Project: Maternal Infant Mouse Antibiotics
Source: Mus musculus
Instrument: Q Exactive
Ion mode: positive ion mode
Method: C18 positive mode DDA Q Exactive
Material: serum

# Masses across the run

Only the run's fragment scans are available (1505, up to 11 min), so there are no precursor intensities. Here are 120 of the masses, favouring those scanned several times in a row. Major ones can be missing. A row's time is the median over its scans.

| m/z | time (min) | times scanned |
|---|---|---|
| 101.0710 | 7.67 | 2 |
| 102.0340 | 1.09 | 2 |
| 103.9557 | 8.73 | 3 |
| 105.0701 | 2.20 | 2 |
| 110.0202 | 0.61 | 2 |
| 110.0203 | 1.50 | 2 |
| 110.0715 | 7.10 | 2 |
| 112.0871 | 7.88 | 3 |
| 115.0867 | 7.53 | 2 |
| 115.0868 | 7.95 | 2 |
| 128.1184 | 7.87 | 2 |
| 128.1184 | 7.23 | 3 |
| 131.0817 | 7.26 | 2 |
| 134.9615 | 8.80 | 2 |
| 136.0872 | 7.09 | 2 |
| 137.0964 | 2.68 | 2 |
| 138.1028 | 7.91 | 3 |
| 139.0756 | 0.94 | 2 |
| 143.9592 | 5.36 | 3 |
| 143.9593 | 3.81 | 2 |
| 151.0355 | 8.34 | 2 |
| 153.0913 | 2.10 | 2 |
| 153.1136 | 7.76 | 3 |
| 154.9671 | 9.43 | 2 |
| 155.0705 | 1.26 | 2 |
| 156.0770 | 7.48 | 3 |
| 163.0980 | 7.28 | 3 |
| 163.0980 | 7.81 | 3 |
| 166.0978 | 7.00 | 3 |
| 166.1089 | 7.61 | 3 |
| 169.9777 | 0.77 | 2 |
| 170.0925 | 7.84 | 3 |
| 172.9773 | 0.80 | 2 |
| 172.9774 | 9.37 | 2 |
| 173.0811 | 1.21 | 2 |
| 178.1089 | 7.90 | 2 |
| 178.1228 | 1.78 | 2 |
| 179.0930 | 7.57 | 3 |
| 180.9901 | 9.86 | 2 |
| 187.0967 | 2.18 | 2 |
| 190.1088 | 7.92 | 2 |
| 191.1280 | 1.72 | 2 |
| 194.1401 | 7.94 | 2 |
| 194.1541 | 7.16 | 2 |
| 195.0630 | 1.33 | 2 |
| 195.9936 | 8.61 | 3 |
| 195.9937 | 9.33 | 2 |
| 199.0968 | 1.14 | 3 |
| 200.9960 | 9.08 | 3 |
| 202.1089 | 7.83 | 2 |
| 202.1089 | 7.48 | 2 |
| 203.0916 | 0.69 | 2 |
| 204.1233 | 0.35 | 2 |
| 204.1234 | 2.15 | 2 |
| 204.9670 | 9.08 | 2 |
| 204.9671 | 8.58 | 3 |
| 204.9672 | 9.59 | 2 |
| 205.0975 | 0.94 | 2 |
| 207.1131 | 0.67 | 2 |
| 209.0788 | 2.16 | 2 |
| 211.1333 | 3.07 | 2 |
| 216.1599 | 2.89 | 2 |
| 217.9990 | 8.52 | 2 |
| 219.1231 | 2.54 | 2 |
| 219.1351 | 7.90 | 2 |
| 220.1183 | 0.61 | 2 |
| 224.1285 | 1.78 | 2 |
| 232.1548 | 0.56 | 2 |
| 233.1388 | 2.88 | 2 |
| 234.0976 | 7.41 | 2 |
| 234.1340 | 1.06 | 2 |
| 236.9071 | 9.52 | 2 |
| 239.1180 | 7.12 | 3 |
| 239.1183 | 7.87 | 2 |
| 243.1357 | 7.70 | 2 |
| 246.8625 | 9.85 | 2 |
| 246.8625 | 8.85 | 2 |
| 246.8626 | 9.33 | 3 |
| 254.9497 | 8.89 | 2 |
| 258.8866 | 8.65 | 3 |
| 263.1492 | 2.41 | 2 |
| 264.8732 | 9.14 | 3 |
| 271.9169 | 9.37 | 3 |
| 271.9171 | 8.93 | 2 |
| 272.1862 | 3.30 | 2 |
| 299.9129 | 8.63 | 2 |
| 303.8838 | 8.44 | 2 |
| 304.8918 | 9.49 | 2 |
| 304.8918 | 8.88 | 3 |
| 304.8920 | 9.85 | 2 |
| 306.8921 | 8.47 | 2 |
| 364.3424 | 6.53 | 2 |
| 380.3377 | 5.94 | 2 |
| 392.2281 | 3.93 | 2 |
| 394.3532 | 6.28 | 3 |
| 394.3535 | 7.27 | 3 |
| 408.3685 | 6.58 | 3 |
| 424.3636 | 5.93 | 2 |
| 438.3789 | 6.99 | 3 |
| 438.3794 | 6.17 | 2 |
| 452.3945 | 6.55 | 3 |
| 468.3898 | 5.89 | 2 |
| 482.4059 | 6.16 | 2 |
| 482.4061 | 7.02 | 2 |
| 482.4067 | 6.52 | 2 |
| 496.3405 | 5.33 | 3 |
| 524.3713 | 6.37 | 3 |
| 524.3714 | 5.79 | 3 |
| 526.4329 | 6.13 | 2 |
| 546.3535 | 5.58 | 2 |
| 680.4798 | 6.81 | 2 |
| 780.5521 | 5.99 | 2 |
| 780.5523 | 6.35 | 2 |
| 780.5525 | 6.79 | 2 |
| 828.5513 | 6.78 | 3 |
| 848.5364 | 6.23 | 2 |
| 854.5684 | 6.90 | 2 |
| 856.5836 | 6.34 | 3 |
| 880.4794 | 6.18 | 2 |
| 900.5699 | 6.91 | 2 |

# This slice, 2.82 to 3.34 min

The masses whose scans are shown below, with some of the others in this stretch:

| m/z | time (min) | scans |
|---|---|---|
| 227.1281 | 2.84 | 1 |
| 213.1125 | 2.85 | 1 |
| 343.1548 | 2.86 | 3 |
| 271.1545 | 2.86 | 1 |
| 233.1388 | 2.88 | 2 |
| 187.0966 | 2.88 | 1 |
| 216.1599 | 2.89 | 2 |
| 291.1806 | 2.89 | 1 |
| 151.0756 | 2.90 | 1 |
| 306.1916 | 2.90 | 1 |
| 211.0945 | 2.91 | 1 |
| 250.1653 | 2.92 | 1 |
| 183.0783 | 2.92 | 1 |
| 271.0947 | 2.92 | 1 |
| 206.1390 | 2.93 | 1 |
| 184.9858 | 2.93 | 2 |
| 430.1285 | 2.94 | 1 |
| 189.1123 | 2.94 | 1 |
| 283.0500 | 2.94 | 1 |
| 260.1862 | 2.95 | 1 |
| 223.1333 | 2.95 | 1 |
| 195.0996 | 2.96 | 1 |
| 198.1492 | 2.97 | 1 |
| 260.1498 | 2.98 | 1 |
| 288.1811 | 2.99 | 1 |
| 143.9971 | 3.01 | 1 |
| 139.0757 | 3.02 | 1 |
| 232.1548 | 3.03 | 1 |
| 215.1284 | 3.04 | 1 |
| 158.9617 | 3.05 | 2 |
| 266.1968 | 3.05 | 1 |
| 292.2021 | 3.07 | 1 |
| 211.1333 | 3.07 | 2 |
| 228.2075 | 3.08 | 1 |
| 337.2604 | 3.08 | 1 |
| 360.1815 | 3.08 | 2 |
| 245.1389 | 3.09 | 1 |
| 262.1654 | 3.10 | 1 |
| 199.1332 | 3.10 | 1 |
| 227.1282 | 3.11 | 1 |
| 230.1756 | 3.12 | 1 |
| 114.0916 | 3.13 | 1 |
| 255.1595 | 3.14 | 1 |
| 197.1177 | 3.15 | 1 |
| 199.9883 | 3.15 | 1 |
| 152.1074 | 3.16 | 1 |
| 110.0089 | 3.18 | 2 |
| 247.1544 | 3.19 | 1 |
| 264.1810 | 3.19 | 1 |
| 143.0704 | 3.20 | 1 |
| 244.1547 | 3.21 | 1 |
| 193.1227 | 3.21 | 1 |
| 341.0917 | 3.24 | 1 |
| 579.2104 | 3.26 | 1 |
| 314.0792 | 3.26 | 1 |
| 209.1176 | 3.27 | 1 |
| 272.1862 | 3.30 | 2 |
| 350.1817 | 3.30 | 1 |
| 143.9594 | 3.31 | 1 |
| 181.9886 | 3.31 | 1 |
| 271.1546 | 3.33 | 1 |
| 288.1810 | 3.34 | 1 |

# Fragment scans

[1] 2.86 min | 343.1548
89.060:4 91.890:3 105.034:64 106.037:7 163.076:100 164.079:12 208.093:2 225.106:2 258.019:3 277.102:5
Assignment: Tentatively Di(propylene glycol) dibenzoate, CC(COCC(C)OC(=O)c1ccccc1)OC(=O)c1ccccc1 or a related isomer (C20H22O5, [M+H]+). This scan alone may not settle the call. Estimated probability 0.69.
Peak assignments: 105.034 C7H5O+; 163.076 C10H11O2+
Possible structures for C20H22O5 [M+H]+ (probability): Di(propylene glycol) dibenzoate, CC(COCC(C)OC(=O)c1ccccc1)OC(=O)c1ccccc1, p=40%; 2-(2-benzoyloxypropoxy)propyl benzoate, CC(COC(=O)c1ccccc1)OCC(C)OC(=O)c1ccccc1, p=9%; 3-(3-benzoyloxypropoxy)propyl benzoate, O=C(OCCCOCCCOC(=O)c1ccccc1)c1ccccc1, p=7%; none of these, p=44%

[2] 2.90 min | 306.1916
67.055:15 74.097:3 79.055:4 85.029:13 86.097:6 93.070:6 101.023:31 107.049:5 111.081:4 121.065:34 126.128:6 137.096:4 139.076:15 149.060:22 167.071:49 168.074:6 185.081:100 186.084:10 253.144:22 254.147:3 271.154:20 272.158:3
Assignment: Likely formula C14H24O6 ([M+NH4]+, ion C14H28NO6+). Estimated probability 0.93.
Peak assignments: 67.055 C5H7+; 85.029 C4H5O2+; 93.070 C7H9+; 101.023 C4H5O3+; 107.049 C7H7O+; 111.081 C7H11O+; 121.065 C8H9O+; 137.096 C9H13O+; 139.076 C8H11O2+; 149.060 C9H9O2+; 167.071 C9H11O3+; 253.144 C14H21O4+ loss of 2 H2O + NH3; 271.154 C14H23O5+ loss of H2O + NH3

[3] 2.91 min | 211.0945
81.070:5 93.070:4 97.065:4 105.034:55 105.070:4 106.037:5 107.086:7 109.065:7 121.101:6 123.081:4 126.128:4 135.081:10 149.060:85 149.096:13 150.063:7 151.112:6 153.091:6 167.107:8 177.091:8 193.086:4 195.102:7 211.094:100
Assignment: Composition C9H16NaO4+; not identified further. This ion alone may not settle the call.

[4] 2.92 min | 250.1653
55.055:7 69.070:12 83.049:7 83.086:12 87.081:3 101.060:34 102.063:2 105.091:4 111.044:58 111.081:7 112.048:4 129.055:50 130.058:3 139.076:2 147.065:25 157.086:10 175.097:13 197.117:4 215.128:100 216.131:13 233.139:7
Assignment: [M+NH4]+ of C11H20O5; best candidate, uncertain: neopentyl glycol adipate, CC(C)(CO)COC(=O)CCCCC(=O)O. Estimated probability 0.64. Class: Hydroxy acids and derivatives.
Peak assignments: 55.055 C4H7+; 69.070 C5H9+; 83.049 C5H7O+; 83.086 C6H11+; 101.060 C5H9O2+; 105.091 C5H13O2+; 111.044 C6H7O2+; 111.081 C7H11O+; 129.055 C6H9O3+; 147.065 C6H11O4+; 157.086 C8H13O3+; 175.097 C8H15O4+ loss of C3H9NO; 215.128 C11H19O4+ loss of H2O + NH3; 233.139 C11H21O5+ loss of NH3
Possible structures for C11H20O5 [M+NH4]+ (probability): neopentyl glycol adipate, CC(C)(CO)COC(=O)CCCCC(=O)O, p=64%; 6-(2-hydroxypentoxy)-6-oxohexanoic acid, CCCC(O)COC(=O)CCCCC(=O)O, p=4%; 6-(3-hydroxypentoxy)-6-oxohexanoic acid, CCC(O)CCOC(=O)CCCCC(=O)O, p=4%; 6-(5-hydroxypentoxy)-6-oxohexanoic acid, O=C(O)CCCCC(=O)OCCCCCO, p=3%; none of these, p=25%

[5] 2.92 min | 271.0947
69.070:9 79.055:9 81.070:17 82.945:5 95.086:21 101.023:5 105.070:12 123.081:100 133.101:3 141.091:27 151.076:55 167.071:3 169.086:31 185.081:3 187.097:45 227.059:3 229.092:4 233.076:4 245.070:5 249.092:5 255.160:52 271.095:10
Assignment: Elutes with scan 4, and the two masses fit one molecule, C11H20O5, as [M+NH4]+ there and [M+K]+ here. Without that clue: Tentatively 8-(3-hydroxypropoxy)-8-oxooctanoic acid, O=C(O)CCCCCCC(=O)OCCCO or a related isomer (C11H20O5, [M+K]+). This ion alone may not settle the call. Estimated probability 0.51.
Peak assignments: 69.070 C5H9+; 79.055 C6H7+; 81.070 C6H9+; 95.086 C7H11+; 101.023 C4H5O3+; 105.070 C8H9+; 123.081 C8H11O+; 141.091 C8H13O2+; 151.076 C9H11O2+; 169.086 C9H13O3+; 187.097 C9H15O4+ loss of C2H5KO; 271.095 C11H20KO5+ precursor

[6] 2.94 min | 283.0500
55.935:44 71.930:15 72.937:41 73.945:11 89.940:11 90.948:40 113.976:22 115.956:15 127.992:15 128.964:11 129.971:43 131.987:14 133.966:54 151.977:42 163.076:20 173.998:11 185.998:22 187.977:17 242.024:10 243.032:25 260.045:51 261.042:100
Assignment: Reads as inorganic or metal-containing ion. Estimated probability 0.80.

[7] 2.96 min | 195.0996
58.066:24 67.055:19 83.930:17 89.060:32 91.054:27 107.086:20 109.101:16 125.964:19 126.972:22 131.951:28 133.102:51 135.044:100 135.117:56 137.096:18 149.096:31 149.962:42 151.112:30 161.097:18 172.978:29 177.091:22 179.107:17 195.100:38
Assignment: Ion formula probably C9H16NaO3+.

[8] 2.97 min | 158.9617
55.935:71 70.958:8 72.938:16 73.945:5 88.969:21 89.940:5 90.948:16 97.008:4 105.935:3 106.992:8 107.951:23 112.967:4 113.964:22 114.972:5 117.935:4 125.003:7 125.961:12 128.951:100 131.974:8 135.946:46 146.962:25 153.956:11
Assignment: Reads as salt cluster ion. Estimated probability 0.80.

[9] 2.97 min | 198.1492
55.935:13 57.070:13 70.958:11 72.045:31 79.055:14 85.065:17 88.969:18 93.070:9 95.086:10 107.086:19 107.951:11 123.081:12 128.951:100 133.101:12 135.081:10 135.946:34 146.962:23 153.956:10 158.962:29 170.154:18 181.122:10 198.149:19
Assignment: Ion formula probably C11H20NO2+. Much of the strong signal is not assigned to this ion.

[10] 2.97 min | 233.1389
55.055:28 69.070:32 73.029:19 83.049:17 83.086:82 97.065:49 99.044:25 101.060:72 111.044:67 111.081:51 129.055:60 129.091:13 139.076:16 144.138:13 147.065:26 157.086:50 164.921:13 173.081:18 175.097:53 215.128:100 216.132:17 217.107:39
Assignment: Appears at about the same time as scan 4, and together they fit one molecule, C11H20O5, as [M+NH4]+ there and [M+H]+ here. Going by this scan only: Tentatively 8-(3-hydroxypropoxy)-8-oxooctanoic acid, O=C(O)CCCCCCC(=O)OCCCO or a related isomer (C11H20O5, [M+H]+). Estimated probability 0.52.
Peak assignments: 55.055 C4H7+; 69.070 C5H9+; 73.029 C3H5O2+; 83.049 C5H7O+; 83.086 C6H11+; 97.065 C6H9O+; 99.044 C5H7O2+; 101.060 C5H9O2+; 111.044 C6H7O2+; 111.081 C7H11O+; 129.055 C6H9O3+; 129.091 C7H13O2+; 139.076 C8H11O2+; 147.065 C6H11O4+ loss of C5H10O; 157.086 C8H13O3+ loss of C3H8O2; 173.081 C8H13O4+ loss of C3H8O; 175.097 C8H15O4+ loss of C3H6O; 215.128 C11H19O4+ loss of H2O; 217.107 C10H17O5+ loss of CH4
Possible structures for C11H20O5 [M+H]+ (probability): 8-(3-hydroxypropoxy)-8-oxooctanoic acid, O=C(O)CCCCCCC(=O)OCCCO, p=38%; CC(O)COC(=O)CCCCCCC(=O)O (in silico), p=4%; none of these, p=58%

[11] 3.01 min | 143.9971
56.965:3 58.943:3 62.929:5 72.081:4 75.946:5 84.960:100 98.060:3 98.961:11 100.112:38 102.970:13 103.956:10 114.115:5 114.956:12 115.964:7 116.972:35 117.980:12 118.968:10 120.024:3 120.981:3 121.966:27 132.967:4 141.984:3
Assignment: Reads as inorganic or metal-containing ion. Estimated probability 0.80.

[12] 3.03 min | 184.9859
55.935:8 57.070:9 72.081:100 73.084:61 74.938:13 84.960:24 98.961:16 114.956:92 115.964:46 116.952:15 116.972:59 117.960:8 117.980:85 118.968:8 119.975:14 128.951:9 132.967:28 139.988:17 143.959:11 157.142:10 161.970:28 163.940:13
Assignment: Reads as inorganic or metal-containing ion. Estimated probability 0.80.

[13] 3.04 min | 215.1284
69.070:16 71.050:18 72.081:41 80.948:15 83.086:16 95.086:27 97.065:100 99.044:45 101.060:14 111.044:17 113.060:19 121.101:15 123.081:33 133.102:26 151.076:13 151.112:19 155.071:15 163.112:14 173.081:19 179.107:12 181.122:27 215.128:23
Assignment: Ion formula probably C11H19O4+. Estimated probability 0.60.
Peak assignments: 69.070 C5H9+; 71.050 C4H7O+; 83.086 C6H11+; 95.086 C7H11+; 97.065 C6H9O+; 99.044 C5H7O2+; 101.060 C5H9O2+; 111.044 C6H7O2+; 113.060 C6H9O2+; 121.101 C9H13+ loss of C2H6O4; 123.081 C8H11O+ loss of C3H8O3; 133.102 C10H13+; 151.076 C9H11O2+; 151.112 C10H15O+ loss of CH2O2 + H2O; 155.071 C8H11O3+ loss of C3H8O; 173.081 C8H13O4+ loss of C3H6; 179.107 C11H15O2+ loss of 2 H2O; 215.128 C11H19O4+ precursor

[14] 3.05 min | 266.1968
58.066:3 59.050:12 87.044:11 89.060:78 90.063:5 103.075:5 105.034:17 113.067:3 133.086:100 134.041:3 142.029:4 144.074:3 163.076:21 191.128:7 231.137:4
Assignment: Likely formula C12H24O5 ([M+NH4]+, ion C12H28NO5+). Estimated probability 0.86.
Peak assignments: 59.050 C3H7O+; 87.044 C4H7O2+; 89.060 C4H9O2+; 103.075 C5H11O2+; 105.034 C7H5O+; 133.086 C6H13O3+; 191.128 C9H19O4+ loss of C3H9NO
Possible structures for C12H24O5 [M+NH4]+ (probability): CC1COCCOCCOCCOC(C)CO1 (in silico), p=6%; 3-methyl-1,4,7,10,13-pentaoxacyclohexadecane, CC1COCCCOCCOCCOCCO1, p=5%; 1,4,7,10,14-pentaoxacycloheptadecane, C1COCCCOCCOCCOCCOC1, p=4%; none of these, p=85%

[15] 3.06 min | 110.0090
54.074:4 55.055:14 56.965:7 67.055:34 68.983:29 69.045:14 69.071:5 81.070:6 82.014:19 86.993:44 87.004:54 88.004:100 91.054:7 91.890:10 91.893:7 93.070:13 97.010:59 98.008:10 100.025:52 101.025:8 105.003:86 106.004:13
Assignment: Probably not a sample metabolite as such: magnesium adduct ion, MgC3H4NO2+. This scan alone may not settle the call. Estimated probability 0.87.

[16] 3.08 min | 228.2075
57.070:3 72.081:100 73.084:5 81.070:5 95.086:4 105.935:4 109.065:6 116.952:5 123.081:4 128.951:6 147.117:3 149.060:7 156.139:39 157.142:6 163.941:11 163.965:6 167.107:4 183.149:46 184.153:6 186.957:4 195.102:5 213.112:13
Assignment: Ion formula probably C12H26N3O+. Estimated probability 0.58.
Peak assignments: 72.081 C4H10N+; 81.070 C6H9+; 109.065 C7H9O+; 123.081 C8H11O+; 156.139 C9H18NO+ loss of C3H8N2; 183.149 C10H19N2O+ loss of C2H7N

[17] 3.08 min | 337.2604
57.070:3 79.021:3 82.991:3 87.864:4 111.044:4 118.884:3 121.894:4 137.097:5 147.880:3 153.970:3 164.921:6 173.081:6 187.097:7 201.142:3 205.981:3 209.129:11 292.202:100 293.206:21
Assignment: Precursor loses C2H7N to 292.202. Candidate ion formulas, none certain: C18H33N4O2+ 0.15.

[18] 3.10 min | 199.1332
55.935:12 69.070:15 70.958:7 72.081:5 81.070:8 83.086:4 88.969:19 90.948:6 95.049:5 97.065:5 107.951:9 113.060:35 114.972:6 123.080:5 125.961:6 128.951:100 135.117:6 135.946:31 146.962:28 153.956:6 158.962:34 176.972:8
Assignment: Composition C11H19O3+; not identified further. This scan alone may not settle the call. Much of the strong signal is not assigned to this ion.

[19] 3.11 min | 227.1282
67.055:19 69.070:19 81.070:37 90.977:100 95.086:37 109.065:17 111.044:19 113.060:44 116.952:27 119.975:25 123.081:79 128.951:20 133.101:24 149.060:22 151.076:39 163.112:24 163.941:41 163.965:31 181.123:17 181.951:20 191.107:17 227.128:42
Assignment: Likely formula C12H18O4 ([M+H]+, ion C12H19O4+). Estimated probability 0.72.
Peak assignments: 67.055 C5H7+; 69.070 C5H9+; 81.070 C6H9+; 95.086 C7H11+; 109.065 C7H9O+; 111.044 C6H7O2+; 113.060 C6H9O2+; 123.081 C8H11O+; 133.101 C10H13+ loss of C2H6O4; 149.060 C9H9O2+; 151.076 C9H11O2+ loss of C3H8O2; 163.112 C11H15O+ loss of CH2O2 + H2O; 181.123 C11H17O2+ loss of CH2O2; 191.107 C12H15O2+ loss of 2 H2O; 227.128 C12H19O4+ precursor
Possible structures for C12H18O4 [M+H]+ (probability): bis(prop-2-enyl) hexanedioate, C=CCOC(=O)CCCCC(=O)OCC=C, p=10%; none of these, p=90%

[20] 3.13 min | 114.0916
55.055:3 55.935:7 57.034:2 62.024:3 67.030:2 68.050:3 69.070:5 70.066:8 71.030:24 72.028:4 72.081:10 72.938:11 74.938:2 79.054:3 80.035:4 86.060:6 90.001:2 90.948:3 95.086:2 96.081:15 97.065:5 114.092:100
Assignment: Likely formula C6H11NO ([M+H]+, ion C6H12NO+). Estimated probability 0.73.
Peak assignments: 55.055 C4H7+ loss of C2H5NO; 57.034 C3H5O+ loss of C3H7N; 68.050 C4H6N+ loss of C2H6O; 69.070 C5H9+ loss of CH3NO; 70.066 C4H8N+ loss of C2H4O; 72.081 C4H10N+ loss of C2H2O; 79.054 C6H7+ loss of H2O + NH3; 86.060 C4H8NO+ loss of C2H4; 96.081 C6H10N+ loss of H2O; 97.065 C6H9O+ loss of NH3; 114.092 C6H12NO+ precursor

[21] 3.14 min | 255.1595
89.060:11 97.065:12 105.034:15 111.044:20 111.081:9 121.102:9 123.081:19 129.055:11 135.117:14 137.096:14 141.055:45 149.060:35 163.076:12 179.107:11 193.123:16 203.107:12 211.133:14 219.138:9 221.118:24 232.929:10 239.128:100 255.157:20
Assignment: Composition C14H23O4+; not identified further. This scan alone may not settle the call. Estimated probability 0.98.
Peak assignments: 97.065 C6H9O+; 105.034 C7H5O+; 111.044 C6H7O2+; 111.081 C7H11O+; 121.102 C9H13+; 123.081 C8H11O+; 129.055 C6H9O3+; 135.117 C10H15+; 137.096 C9H13O+; 141.055 C7H9O3+; 179.107 C11H15O2+ loss of C3H8O2; 193.123 C12H17O2+ loss of C2H6O2; 203.107 C13H15O2+; 211.133 C12H19O3+ loss of C2H4O; 219.138 C14H19O2+ loss of 2 H2O; 221.118 C13H17O3+; 239.128 C13H19O4+ loss of CH4; 255.157 C14H23O4+ precursor

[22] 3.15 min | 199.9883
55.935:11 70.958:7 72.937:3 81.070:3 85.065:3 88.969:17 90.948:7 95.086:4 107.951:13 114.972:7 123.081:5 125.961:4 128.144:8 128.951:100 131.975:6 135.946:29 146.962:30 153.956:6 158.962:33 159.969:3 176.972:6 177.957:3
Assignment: Reads as inorganic or metal-containing ion. Estimated probability 0.80.

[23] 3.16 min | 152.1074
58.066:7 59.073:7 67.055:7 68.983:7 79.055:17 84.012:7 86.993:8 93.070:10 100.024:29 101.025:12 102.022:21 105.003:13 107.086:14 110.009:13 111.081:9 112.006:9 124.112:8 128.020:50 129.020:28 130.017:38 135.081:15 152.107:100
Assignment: Precursor loses NH3 to 135.081, CO to 124.112, CH3NO to 107.086. Fragments with one fitting formula: 135.081 C9H11O+, 124.112 C8H14N+, 111.081 C7H11O+, 107.086 C8H11+, 93.070 C7H9+, 79.055 C6H7+, 67.055 C5H7+, 58.066 C3H8N+.

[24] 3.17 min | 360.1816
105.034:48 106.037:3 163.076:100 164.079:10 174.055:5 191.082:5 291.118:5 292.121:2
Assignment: [M+NH4]+ of C20H22O5; best candidate, uncertain: Di(propylene glycol) dibenzoate, CC(COCC(C)OC(=O)c1ccccc1)OC(=O)c1ccccc1. Estimated probability 0.62. Class: Benzene and substituted derivatives.
Peak assignments: 105.034 C7H5O+; 163.076 C10H11O2+; 174.055 C10H8NO2+
Possible structures for C20H22O5 [M+NH4]+ (probability): Di(propylene glycol) dibenzoate, CC(COCC(C)OC(=O)c1ccccc1)OC(=O)c1ccccc1, p=62%; 2-(2-benzoyloxypropoxy)propyl benzoate, CC(COC(=O)c1ccccc1)OCC(C)OC(=O)c1ccccc1, p=14%; 2-(1-benzoyloxypropan-2-yloxy)propyl benzoate, CC(COC(=O)c1ccccc1)OC(C)COC(=O)c1ccccc1, p=6%; 3-(3-benzoyloxypropoxy)propyl benzoate, O=C(OCCCOCCCOC(=O)c1ccccc1)c1ccccc1, p=4%; none of these, p=14%

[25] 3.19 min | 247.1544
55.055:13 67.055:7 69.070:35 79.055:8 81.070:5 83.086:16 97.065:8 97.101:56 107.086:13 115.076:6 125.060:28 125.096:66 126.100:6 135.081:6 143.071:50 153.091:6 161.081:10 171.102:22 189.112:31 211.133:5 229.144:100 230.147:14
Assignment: [M+H]+ of C12H22O5; best candidate, uncertain: 9-(3-hydroxypropoxy)-9-oxononanoic acid, O=C(O)CCCCCCCC(=O)OCCCO. Estimated probability 0.56.
Peak assignments: 55.055 C4H7+; 67.055 C5H7+; 69.070 C5H9+; 79.055 C6H7+; 81.070 C6H9+; 83.086 C6H11+; 97.065 C6H9O+; 97.101 C7H13+; 107.086 C8H11+; 115.076 C6H11O2+; 125.060 C7H9O2+; 125.096 C8H13O+; 135.081 C9H11O+; 143.071 C7H11O3+; 153.091 C9H13O2+; 161.081 C7H13O4+ loss of C5H10O; 171.102 C9H15O3+ loss of C3H8O2; 189.112 C9H17O4+ loss of C3H6O; 211.133 C12H19O3+ loss of 2 H2O; 229.144 C12H21O4+ loss of H2O
Possible structures for C12H22O5 [M+H]+ (probability): 9-(3-hydroxypropoxy)-9-oxononanoic acid, O=C(O)CCCCCCCC(=O)OCCCO, p=56%; 7-(5-hydroxypentoxy)-7-oxoheptanoic acid, O=C(O)CCCCCC(=O)OCCCCCO, p=8%; 9-(2-hydroxypropoxy)-9-oxononanoic acid, CC(O)COC(=O)CCCCCCCC(=O)O, p=4%; none of these, p=32%

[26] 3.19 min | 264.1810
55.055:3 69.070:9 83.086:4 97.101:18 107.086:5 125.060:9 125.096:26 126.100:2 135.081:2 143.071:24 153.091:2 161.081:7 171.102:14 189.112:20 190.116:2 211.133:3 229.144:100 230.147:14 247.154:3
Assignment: Appears at about the same time as scan 25, and together they fit one molecule, C12H22O5, as [M+H]+ there and [M+NH4]+ here. Tentatively 9-(3-hydroxypropoxy)-9-oxononanoic acid, O=C(O)CCCCCCCC(=O)OCCCO or a related isomer (C12H22O5, [M+NH4]+). Estimated probability 0.52.
Peak assignments: 69.070 C5H9+; 83.086 C6H11+; 97.101 C7H13+; 107.086 C8H11+; 125.060 C7H9O2+; 125.096 C8H13O+; 143.071 C7H11O3+; 161.081 C7H13O4+; 171.102 C9H15O3+; 189.112 C9H17O4+ loss of C3H9NO; 229.144 C12H21O4+ loss of H2O + NH3
Possible structures for C12H22O5 [M+NH4]+ (probability): 9-(3-hydroxypropoxy)-9-oxononanoic acid, O=C(O)CCCCCCCC(=O)OCCCO, p=31%; 9-(2-hydroxypropoxy)-9-oxononanoic acid, CC(O)COC(=O)CCCCCCCC(=O)O, p=19%; none of these, p=50%

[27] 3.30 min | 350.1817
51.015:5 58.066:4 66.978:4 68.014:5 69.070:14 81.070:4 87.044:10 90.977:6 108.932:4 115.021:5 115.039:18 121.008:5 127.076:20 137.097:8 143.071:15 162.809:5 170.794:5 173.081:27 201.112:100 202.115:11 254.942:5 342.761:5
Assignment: Likely formula C15H24O8 ([M+NH4]+, ion C15H28NO8+). This scan alone may not settle the call. Estimated probability 0.91.
Peak assignments: 69.070 C5H9+; 81.070 C6H9+; 87.044 C4H7O2+; 115.039 C5H7O3+; 127.076 C7H11O2+; 137.097 C9H13O+; 143.071 C7H11O3+; 173.081 C8H13O4+; 201.112 C10H17O4+
Possible structures for C15H24O8 [M+NH4]+ (probability): CC(C)(COC(=O)CCCC(=O)O)COC(=O)CCCC(=O)O (in silico), p=8%; COC(=O)CCC(=O)OCC(C)(C)COC(=O)CCC(=O)OC (in silico), p=4%; none of these, p=88%

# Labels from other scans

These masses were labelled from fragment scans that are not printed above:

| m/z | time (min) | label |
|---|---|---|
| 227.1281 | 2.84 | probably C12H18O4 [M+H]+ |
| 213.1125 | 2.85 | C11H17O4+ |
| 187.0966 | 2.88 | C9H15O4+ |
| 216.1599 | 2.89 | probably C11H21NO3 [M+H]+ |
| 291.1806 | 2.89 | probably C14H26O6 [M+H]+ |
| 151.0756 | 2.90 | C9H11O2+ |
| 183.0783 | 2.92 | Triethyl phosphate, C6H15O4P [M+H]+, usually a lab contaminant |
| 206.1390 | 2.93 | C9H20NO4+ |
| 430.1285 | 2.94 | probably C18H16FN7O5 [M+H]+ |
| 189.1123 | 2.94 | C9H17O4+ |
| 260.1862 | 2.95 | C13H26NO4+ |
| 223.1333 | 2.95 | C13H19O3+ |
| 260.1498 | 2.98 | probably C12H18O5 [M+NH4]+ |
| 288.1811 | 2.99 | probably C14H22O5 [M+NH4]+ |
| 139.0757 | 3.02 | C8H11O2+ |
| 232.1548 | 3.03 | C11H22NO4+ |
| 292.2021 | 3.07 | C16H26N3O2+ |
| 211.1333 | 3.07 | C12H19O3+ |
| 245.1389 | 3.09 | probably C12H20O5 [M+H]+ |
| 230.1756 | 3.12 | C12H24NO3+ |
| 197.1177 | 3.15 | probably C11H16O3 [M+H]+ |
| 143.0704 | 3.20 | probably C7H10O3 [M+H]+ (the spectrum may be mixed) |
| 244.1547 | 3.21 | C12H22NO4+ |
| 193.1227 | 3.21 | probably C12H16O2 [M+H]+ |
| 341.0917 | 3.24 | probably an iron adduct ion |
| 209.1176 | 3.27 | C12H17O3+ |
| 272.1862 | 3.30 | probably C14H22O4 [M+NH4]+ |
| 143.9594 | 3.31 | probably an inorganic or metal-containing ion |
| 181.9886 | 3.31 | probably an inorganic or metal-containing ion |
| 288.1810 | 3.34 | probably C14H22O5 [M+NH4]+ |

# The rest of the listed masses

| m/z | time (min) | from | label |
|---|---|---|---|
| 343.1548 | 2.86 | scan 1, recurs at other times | tentatively Di(propylene glycol) dibenzoate or an isomer, C20H22O5 [M+H]+, usually a lab contaminant (perhaps background, or a peak's tail) |
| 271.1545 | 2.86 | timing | probably [M+H-H2O]+ of the molecule that gives 306.1916 (C14H24O6) |
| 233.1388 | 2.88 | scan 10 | tentatively 8-(3-hydroxypropoxy)-8-oxooctanoic acid or an isomer, C11H20O5 [M+H]+ |
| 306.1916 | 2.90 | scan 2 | probably C14H24O6 [M+NH4]+ |
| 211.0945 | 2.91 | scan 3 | probably C9H16NaO4+ |
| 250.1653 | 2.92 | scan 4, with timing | tentatively neopentyl glycol adipate, C11H20O5 [M+NH4]+, usually a lab contaminant, though it may just be [M+NH4]+ of the molecule that gives 233.1388 (tentatively 8-(3-hydroxypropoxy)-8-oxooctanoic acid or an isomer) |
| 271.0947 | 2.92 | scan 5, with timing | probably [M+K]+ of the molecule that gives 233.1388 (tentatively 8-(3-hydroxypropoxy)-8-oxooctanoic acid or an isomer) |
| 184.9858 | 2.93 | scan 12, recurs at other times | probably an inorganic or metal-containing ion (perhaps background, or a peak's tail) |
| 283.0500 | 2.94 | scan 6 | probably an inorganic or metal-containing ion |
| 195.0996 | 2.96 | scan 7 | tentatively C9H16NaO3+ |
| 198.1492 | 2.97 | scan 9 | tentatively C11H20NO2+ (the spectrum may be mixed) |
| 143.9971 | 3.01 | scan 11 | probably an inorganic or metal-containing ion |
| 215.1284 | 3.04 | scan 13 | tentatively C11H19O4+ |
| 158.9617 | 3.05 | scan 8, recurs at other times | probably a salt cluster ion (perhaps background, or a peak's tail) |
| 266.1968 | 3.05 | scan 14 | probably C12H24O5 [M+NH4]+ |
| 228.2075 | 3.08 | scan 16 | tentatively C12H26N3O+ |
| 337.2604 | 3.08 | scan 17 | not assigned |
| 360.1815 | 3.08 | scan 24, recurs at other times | tentatively Di(propylene glycol) dibenzoate, C20H22O5 [M+NH4]+, usually a lab contaminant (perhaps background, or a peak's tail) |
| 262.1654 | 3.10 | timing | probably [M+NH4]+ of the molecule that gives 245.1389 (C12H20O5) |
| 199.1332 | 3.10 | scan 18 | probably C11H19O3+ (the spectrum may be mixed) |
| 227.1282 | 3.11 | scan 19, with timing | probably [M+H-H2O]+ of the molecule that gives 245.1389 (C12H20O5) |
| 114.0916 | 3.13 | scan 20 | probably C6H11NO [M+H]+ |
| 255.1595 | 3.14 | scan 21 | probably C14H23O4+ |
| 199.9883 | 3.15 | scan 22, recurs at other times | probably an inorganic or metal-containing ion (perhaps background, or a peak's tail) |
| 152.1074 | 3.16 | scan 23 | not assigned |
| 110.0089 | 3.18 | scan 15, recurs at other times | probably a magnesium adduct ion (perhaps background, or a peak's tail) |
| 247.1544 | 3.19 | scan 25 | tentatively 9-(3-hydroxypropoxy)-9-oxononanoic acid, C12H22O5 [M+H]+, usually a lab contaminant |
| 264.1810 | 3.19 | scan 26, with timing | probably [M+NH4]+ of the molecule that gives 247.1544 (tentatively 9-(3-hydroxypropoxy)-9-oxononanoic acid), usually a lab contaminant |
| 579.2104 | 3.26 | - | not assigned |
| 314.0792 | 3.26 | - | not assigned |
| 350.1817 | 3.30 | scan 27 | probably C15H24O8 [M+NH4]+ |
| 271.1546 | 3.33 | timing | probably [M+H]+ of the molecule that gives 288.1810 (C14H22O5) |

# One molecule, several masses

- At 2.88 min, 2 masses probably come from one molecule, tentatively 8-(3-hydroxypropoxy)-8-oxooctanoic acid or an isomer (C11H20O5): 233.1388 [M+H]+ and 271.0947 [M+K]+.
- At 2.90 min, 2 masses probably come from one molecule, C14H24O6: 306.1916 [M+NH4]+ and 271.1545 [M+H-H2O]+.
- At 3.09 min, 3 masses probably come from one molecule, C12H20O5: 245.1389 [M+H]+, 262.1654 [M+NH4]+ and 227.1282 [M+H-H2O]+.
- At 3.19 min, 2 masses probably come from one molecule, tentatively 9-(3-hydroxypropoxy)-9-oxononanoic acid (C12H22O5), usually a lab contaminant: 247.1544 [M+H]+ and 264.1810 [M+NH4]+.
- At 3.34 min, 2 masses probably come from one molecule, C14H22O5: 288.1810 [M+NH4]+ and 271.1546 [M+H]+.